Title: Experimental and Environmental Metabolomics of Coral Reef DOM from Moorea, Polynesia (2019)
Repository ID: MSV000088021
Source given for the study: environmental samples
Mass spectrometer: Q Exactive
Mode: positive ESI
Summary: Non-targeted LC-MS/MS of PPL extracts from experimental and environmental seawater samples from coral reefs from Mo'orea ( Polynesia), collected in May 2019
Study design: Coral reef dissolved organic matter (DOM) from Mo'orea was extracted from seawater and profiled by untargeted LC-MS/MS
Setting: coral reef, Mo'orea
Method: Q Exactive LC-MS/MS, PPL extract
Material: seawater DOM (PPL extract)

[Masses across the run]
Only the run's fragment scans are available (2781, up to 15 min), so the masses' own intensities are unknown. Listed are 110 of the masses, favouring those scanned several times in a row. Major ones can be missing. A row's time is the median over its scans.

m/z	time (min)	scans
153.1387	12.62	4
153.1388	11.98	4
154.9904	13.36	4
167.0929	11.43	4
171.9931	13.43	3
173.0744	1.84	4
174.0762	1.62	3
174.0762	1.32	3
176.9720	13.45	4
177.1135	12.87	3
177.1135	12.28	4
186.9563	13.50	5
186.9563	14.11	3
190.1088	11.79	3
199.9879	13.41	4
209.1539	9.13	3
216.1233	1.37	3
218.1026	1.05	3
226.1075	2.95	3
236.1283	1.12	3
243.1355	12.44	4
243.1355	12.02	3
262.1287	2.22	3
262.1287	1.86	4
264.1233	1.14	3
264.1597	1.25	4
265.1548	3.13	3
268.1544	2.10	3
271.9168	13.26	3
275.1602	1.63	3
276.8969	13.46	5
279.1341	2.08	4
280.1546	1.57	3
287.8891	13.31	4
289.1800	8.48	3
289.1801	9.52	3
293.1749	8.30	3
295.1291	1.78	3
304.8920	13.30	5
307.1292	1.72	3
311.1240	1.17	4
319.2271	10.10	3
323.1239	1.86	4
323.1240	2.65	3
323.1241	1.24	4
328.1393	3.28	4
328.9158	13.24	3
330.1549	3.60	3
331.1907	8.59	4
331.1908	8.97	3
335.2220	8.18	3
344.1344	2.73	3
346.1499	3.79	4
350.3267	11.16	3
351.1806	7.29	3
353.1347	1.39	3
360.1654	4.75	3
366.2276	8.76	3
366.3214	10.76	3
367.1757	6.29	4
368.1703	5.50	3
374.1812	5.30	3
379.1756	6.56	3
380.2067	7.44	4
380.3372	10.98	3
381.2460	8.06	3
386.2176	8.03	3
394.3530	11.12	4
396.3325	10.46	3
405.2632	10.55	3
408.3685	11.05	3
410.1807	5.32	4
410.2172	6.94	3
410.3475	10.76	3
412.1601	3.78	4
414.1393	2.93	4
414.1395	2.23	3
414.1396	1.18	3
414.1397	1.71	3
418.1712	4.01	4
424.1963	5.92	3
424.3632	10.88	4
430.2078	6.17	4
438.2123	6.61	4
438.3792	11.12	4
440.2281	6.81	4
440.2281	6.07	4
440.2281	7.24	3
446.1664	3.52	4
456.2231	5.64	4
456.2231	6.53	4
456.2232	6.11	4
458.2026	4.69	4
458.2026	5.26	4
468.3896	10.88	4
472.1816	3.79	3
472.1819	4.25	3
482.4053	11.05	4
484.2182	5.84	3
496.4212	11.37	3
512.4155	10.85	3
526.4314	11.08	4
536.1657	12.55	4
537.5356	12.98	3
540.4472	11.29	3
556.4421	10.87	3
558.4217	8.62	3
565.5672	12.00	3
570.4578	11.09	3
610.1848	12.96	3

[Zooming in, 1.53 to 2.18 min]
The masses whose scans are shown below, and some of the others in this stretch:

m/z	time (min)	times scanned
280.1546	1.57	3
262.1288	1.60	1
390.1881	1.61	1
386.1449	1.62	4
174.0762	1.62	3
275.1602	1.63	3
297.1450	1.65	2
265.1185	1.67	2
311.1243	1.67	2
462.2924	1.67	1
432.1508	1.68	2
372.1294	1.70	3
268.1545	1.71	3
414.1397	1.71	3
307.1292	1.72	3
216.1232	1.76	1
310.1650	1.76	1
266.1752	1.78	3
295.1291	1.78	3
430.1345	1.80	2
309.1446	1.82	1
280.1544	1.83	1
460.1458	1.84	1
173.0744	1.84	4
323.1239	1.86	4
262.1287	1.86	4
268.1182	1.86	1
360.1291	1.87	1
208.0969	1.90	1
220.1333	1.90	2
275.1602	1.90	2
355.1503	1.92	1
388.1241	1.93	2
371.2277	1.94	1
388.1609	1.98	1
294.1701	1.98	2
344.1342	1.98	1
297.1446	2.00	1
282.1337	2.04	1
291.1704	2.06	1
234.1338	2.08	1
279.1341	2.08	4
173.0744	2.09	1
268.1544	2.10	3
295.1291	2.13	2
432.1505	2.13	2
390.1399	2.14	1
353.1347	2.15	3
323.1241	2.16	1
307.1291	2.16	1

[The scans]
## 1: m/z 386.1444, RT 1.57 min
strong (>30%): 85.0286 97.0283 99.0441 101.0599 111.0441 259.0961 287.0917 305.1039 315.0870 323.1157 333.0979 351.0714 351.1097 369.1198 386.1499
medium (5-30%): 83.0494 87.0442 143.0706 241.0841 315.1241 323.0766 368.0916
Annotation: Ion C17H24NO9+, likely [M+NH4]+ of C17H20O9; structure open.
Fragment ions:
m/z 83.0494 C5H7O+
m/z 85.0286 C4H5O2+
m/z 87.0442 C4H7O2+
m/z 97.0283 C5H5O2+
m/z 99.0441 C5H7O2+
m/z 101.0599 C5H9O2+
m/z 111.0441 C6H7O2+
m/z 143.0706 C7H11O3+
m/z 259.0961 C15H15O4+
m/z 287.0917 C16H15O5+
m/z 315.0870 C17H15O6+
m/z 323.0766 C15H15O8+
m/z 333.0979 C17H17O7+ (loss of 2 H2O + NH3)

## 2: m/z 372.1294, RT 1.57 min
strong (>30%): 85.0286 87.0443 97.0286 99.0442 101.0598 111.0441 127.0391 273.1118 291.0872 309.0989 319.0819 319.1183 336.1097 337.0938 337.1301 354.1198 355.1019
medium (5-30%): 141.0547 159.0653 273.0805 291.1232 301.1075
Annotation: The ion is C16H22NO9+.
Fragment ions:
m/z 85.0286 C4H5O2+
m/z 87.0443 C4H7O2+
m/z 97.0286 C5H5O2+
m/z 99.0442 C5H7O2+
m/z 101.0598 C5H9O2+
m/z 111.0441 C6H7O2+
m/z 127.0391 C6H7O3+
m/z 141.0547 C7H9O3+
m/z 159.0653 C7H11O4+
m/z 291.0872 C15H15O6+
m/z 319.0819 C16H15O7+ (loss of 2 H2O + NH3)
m/z 354.1198 C16H20NO8+ (loss of H2O)
m/z 355.1019 C16H19O9+ (loss of NH3)

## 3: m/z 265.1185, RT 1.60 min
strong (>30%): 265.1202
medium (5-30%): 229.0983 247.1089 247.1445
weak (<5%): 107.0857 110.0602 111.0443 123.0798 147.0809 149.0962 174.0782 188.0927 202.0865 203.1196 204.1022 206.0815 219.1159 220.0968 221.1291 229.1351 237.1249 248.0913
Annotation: Neutral losses: NH3 to 248.0913, H2O to 247.1089, 2 H2O to 229.0983, CO2 to 221.1291. By mass alone: 149.0962 C10H13O+, 111.0443 C6H7O2+, 110.0602 C6H8NO+, 107.0857 C8H11+.

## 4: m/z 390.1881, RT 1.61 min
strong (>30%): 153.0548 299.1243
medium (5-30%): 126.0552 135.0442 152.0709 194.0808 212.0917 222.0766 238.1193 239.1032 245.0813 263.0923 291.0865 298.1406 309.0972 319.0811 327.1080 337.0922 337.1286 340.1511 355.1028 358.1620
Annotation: Neutral losses: CH4O to 358.1620, C3H9NO2 to 299.1243. By mass alone: 153.0548 C8H9O3+, 152.0709 C8H10NO2+, 126.0552 C6H8NO2+.

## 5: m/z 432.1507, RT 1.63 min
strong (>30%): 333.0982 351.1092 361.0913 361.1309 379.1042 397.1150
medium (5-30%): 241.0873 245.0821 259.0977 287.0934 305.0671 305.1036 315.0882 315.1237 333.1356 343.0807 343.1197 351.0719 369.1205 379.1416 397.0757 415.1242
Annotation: Ion C18H26NO11+, likely [M+NH4]+ of C18H22O11; structure open.

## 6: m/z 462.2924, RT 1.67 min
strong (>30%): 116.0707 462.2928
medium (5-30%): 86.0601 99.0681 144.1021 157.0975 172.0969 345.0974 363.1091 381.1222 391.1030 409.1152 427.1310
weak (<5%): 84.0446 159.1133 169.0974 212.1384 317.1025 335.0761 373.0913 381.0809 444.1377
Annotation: By mass alone: 172.0969 C8H14NO3+, 169.0974 C8H13N2O2+, 159.1133 C7H15N2O2+, 157.0975 C7H13N2O2+, 144.1021 C7H14NO2+, 116.0707 C5H10NO2+, 86.0601 C4H8NO+, 84.0446 C4H6NO+.

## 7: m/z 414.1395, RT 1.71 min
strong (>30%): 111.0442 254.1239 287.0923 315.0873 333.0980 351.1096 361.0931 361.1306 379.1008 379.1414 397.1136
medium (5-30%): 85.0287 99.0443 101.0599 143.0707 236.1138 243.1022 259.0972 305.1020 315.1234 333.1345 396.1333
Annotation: The ion is C18H24NO10+.
Fragment ions:
m/z 85.0287 C4H5O2+
m/z 99.0443 C5H7O2+
m/z 101.0599 C5H9O2+
m/z 111.0442 C6H7O2+
m/z 143.0707 C7H11O3+
m/z 236.1138 C9H18NO6+
m/z 243.1022 C15H15O3+
m/z 259.0972 C15H15O4+
m/z 287.0923 C16H15O5+
m/z 305.1020 C16H17O6+
m/z 315.0873 C17H15O6+
m/z 333.0980 C17H17O7+
m/z 361.0931 C18H17O8+ (loss of 2 H2O + NH3)
m/z 397.1136 C18H21O10+ (loss of NH3)

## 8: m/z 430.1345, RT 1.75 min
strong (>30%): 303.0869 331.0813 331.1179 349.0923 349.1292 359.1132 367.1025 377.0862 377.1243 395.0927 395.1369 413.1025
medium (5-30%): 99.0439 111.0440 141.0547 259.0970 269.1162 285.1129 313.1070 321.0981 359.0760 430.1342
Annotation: Ion C18H24NO11+, likely [M+NH4]+ of C18H20O11; structure open.
Fragment ions:
m/z 99.0439 C5H7O2+
m/z 111.0440 C6H7O2+
m/z 141.0547 C7H9O3+
m/z 259.0970 C15H15O4+
m/z 285.1129 C17H17O4+
m/z 303.0869 C16H15O6+
m/z 321.0981 C16H17O7+
m/z 331.0813 C17H15O7+
m/z 349.0923 C17H17O8+
m/z 359.0760 C18H15O8+
m/z 367.1025 C17H19O9+ (loss of CH5NO2)
m/z 377.0862 C18H17O9+ (loss of 2 H2O + NH3)
m/z 430.1342 C18H24NO11+ (precursor)

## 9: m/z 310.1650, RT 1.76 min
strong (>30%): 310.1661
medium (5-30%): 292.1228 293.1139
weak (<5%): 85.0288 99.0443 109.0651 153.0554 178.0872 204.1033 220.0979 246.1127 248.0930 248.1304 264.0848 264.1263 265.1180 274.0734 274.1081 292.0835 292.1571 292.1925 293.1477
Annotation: The ion is C16H24NO5+. Another ion of the same compound would help confirm this.

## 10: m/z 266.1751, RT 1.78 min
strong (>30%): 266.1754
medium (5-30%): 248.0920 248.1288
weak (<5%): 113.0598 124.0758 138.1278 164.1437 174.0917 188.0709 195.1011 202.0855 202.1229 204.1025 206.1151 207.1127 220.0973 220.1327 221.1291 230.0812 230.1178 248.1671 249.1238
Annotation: Ion formula probably C15H24NO3+.

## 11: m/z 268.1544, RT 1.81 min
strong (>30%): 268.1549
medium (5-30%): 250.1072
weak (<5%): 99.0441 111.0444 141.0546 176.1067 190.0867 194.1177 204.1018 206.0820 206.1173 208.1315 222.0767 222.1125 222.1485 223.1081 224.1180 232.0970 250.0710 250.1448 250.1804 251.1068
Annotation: The ion is C14H22NO4+.

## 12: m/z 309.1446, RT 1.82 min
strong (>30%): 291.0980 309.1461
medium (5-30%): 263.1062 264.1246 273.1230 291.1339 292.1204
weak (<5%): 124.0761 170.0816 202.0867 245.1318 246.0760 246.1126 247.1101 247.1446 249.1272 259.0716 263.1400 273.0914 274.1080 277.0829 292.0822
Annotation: The ion is C15H21N2O5+.

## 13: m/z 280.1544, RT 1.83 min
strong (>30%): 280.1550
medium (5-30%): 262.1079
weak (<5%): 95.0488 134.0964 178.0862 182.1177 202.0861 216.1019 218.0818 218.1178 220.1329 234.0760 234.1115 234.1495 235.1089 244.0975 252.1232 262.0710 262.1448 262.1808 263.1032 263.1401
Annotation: The ion is C15H22NO4+.
Fragment ions:
m/z 95.0488 C6H7O+
m/z 134.0964 C9H12N+
m/z 178.0862 C10H12NO2+
m/z 182.1177 C10H16NO2+ (loss of C5H6O2)
m/z 202.0861 C12H12NO2+
m/z 216.1019 C13H14NO2+
m/z 218.0818 C12H12NO3+
m/z 218.1178 C13H16NO2+ (loss of C2H6O2)
m/z 220.1329 C13H18NO2+ (loss of C2H4O2)
m/z 234.1495 C14H20NO2+ (loss of CH2O2)
m/z 252.1232 C13H18NO4+ (loss of C2H4)
m/z 262.1448 C15H20NO3+ (loss of H2O)
m/z 280.1550 C15H22NO4+ (precursor)

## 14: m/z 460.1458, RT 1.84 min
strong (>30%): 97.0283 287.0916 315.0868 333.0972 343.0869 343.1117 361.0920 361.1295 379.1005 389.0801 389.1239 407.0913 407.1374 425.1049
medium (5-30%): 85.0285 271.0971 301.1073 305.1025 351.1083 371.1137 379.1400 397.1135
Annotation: The ion is C19H26NO12+. A better scan would help confirm this.
Fragment ions:
m/z 85.0285 C4H5O2+
m/z 97.0283 C5H5O2+
m/z 271.0971 C16H15O4+
m/z 287.0916 C16H15O5+
m/z 301.1073 C17H17O5+
m/z 305.1025 C16H17O6+
m/z 315.0868 C17H15O6+
m/z 333.0972 C17H17O7+
m/z 343.0869 C11H19O12+
m/z 351.1083 C17H19O8+
m/z 361.0920 C18H17O8+
m/z 397.1135 C18H21O10+ (loss of CH5NO2)

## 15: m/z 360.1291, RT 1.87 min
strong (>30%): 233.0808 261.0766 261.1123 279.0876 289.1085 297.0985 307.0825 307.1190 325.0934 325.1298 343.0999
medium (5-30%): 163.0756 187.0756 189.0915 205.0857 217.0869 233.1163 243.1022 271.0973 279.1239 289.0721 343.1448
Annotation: Ion C15H22NO9+, likely [M+NH4]+ of C15H18O9; structure open.

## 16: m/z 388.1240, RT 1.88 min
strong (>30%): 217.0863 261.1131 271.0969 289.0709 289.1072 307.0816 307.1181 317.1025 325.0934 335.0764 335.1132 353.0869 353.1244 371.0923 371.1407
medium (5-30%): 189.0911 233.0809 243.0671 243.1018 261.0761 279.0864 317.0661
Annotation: Ion C16H22NO10+, likely [M+NH4]+ of C16H18O10; structure open.
Fragment ions:
m/z 189.0911 C12H13O2+
m/z 217.0863 C13H13O3+
m/z 233.0809 C13H13O4+
m/z 243.1018 C15H15O3+
m/z 261.0761 C14H13O5+
m/z 261.1131 C15H17O4+
m/z 279.0864 C14H15O6+
m/z 289.0709 C15H13O6+
m/z 307.0816 C15H15O7+
m/z 317.0661 C16H13O7+
m/z 335.0764 C16H15O8+ (loss of 2 H2O + NH3)
m/z 353.0869 C16H17O9+ (loss of H2O + NH3)

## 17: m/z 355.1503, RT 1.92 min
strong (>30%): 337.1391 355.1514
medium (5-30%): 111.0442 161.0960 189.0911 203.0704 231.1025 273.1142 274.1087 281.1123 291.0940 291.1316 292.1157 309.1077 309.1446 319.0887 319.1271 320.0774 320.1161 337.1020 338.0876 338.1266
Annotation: Ion formula probably C16H23N2O7+.
Fragment ions:
m/z 111.0442 C6H7O2+
m/z 161.0960 C11H13O+
m/z 189.0911 C12H13O2+
m/z 203.0704 C12H11O3+
m/z 231.1025 C14H15O3+
m/z 309.1077 C14H17N2O6+ (loss of C2H6O)
m/z 309.1446 C15H21N2O5+ (loss of CH2O2)
m/z 337.1391 C16H21N2O6+ (loss of H2O)
m/z 355.1514 C16H23N2O7+ (precursor)

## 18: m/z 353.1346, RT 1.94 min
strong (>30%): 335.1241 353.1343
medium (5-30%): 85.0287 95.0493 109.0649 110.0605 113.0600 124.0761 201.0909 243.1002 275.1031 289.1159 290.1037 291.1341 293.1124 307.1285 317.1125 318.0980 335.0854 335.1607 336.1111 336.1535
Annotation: Ion formula probably C16H21N2O7+.
Fragment ions:
m/z 85.0287 C4H5O2+
m/z 95.0493 C6H7O+
m/z 109.0649 C7H9O+
m/z 110.0605 C6H8NO+
m/z 113.0600 C6H9O2+
m/z 124.0761 C7H10NO+
m/z 201.0909 C13H13O2+
m/z 275.1031 C14H15N2O4+ (loss of C2H6O3)
m/z 289.1159 C12H19NO7+•
m/z 291.1341 C15H19N2O4+ (loss of CH2O3)
m/z 307.1285 C15H19N2O5+ (loss of CH2O2)
m/z 318.0980 C16H16NO6+ (loss of H2O + NH3)
m/z 335.1241 C16H19N2O6+ (loss of H2O)
m/z 353.1343 C16H21N2O7+ (precursor)

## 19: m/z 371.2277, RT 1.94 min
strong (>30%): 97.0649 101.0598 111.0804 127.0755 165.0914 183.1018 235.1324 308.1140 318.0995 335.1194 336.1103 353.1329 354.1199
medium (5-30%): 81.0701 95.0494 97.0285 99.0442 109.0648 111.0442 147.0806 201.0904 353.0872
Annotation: Ion formula probably C16H35O9+.
Fragment ions:
m/z 81.0701 C6H9+
m/z 95.0494 C6H7O+
m/z 97.0285 C5H5O2+
m/z 97.0649 C6H9O+
m/z 99.0442 C5H7O2+
m/z 101.0598 C5H9O2+
m/z 109.0648 C7H9O+
m/z 111.0442 C6H7O2+
m/z 111.0804 C7H11O+
m/z 127.0755 C7H11O2+
m/z 147.0806 C10H11O+
m/z 165.0914 C10H13O2+
m/z 183.1018 C10H15O3+
m/z 201.0904 C13H13O2+

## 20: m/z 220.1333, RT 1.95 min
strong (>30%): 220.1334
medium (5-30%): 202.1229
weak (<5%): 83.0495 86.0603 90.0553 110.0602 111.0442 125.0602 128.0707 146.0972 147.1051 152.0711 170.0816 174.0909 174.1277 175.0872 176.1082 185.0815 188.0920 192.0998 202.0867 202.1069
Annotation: Ion C13H18NO2+, likely [M+H]+ of C13H17NO2; structure open.
Fragment ions:
m/z 83.0495 C5H7O+
m/z 86.0603 C4H8NO+
m/z 90.0553 C3H8NO2+
m/z 110.0602 C6H8NO+
m/z 111.0442 C6H7O2+
m/z 125.0602 C7H9O2+ (loss of C6H9N)
m/z 128.0707 C6H10NO2+ (loss of C7H8)
m/z 146.0972 C10H12N+ (loss of C3H6O2)
m/z 147.1051 C10H13N+•
m/z 152.0711 C8H10NO2+ (loss of C5H8)
m/z 174.0909 C11H12NO+ (loss of C2H6O)
m/z 174.1277 C12H16N+ (loss of CH2O2)
m/z 176.1082 C11H14NO+ (loss of C2H4O)
m/z 202.1229 C13H16NO+ (loss of H2O)
m/z 220.1334 C13H18NO2+ (precursor)

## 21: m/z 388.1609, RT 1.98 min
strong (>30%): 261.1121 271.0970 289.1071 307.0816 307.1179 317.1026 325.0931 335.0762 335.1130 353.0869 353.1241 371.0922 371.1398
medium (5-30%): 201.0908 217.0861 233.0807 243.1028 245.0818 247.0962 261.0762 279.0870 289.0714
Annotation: Ion C17H26NO9+, likely [M+NH4]+ of C17H22O9; structure open.
Fragment ions:
m/z 201.0908 C13H13O2+
m/z 243.1028 C15H15O3+
m/z 245.0818 C14H13O4+
m/z 247.0962 C14H15O4+
m/z 261.0762 C14H13O5+
m/z 261.1121 C15H17O4+
m/z 271.0970 C16H15O4+
m/z 279.0870 C14H15O6+
m/z 289.0714 C15H13O6+
m/z 289.1071 C16H17O5+
m/z 307.0816 C15H15O7+
m/z 307.1179 C16H19O6+
m/z 317.1026 C17H17O6+
m/z 325.0931 C15H17O8+
m/z 335.1130 C17H19O7+ (loss of 2 H2O + NH3)
m/z 353.1241 C17H21O8+ (loss of H2O + NH3)

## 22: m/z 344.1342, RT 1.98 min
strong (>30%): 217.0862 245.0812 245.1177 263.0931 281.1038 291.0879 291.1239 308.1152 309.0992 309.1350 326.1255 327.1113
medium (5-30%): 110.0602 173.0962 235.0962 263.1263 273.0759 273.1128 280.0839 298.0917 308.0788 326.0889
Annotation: The ion is C15H22NO8+. A better scan would help confirm this.

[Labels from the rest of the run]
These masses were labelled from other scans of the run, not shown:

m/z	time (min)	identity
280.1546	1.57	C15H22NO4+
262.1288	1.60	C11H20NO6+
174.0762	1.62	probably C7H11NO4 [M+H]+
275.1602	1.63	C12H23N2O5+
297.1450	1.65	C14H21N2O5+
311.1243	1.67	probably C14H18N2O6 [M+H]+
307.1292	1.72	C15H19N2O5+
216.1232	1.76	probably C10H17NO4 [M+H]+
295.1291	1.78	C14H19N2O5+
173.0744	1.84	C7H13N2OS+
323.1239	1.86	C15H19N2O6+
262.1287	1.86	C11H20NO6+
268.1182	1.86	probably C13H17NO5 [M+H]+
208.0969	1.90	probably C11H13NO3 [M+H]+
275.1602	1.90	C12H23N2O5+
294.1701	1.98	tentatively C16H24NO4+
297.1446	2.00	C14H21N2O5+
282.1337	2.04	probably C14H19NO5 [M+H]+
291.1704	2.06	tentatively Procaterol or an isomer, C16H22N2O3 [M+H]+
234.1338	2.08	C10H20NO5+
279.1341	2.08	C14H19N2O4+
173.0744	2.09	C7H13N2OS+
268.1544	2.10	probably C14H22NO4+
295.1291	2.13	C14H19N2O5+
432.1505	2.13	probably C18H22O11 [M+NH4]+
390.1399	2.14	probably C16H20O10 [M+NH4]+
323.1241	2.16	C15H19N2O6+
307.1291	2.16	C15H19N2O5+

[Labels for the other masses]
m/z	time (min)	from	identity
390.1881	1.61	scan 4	no label
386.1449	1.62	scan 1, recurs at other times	probably C17H20O9 [M+NH4]+ (perhaps background, or a peak's tail)
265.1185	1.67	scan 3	no label
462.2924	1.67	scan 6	no label
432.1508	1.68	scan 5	probably C18H22O11 [M+NH4]+
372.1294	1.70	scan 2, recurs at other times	C16H22NO9+ (perhaps background, or a peak's tail)
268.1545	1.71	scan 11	probably C14H22NO4+
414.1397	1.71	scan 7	C18H24NO10+
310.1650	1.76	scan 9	probably C16H24NO5+
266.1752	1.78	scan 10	tentatively C15H24NO3+
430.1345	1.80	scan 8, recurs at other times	probably C18H20O11 [M+NH4]+ (perhaps background, or a peak's tail)
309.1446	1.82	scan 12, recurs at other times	probably C15H21N2O5+ (perhaps background, or a peak's tail)
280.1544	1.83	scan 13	C15H22NO4+
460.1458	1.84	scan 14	probably C19H26NO12+
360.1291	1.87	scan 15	probably C15H18O9 [M+NH4]+
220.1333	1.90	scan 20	probably C13H17NO2 [M+H]+
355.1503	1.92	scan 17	tentatively C16H23N2O7+
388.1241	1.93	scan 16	probably C16H18O10 [M+NH4]+
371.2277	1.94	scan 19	tentatively C16H35O9+
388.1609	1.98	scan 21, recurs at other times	probably C17H22O9 [M+NH4]+ (perhaps background, or a peak's tail)
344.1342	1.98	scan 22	probably C15H22NO8+
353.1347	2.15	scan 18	tentatively C16H21N2O7+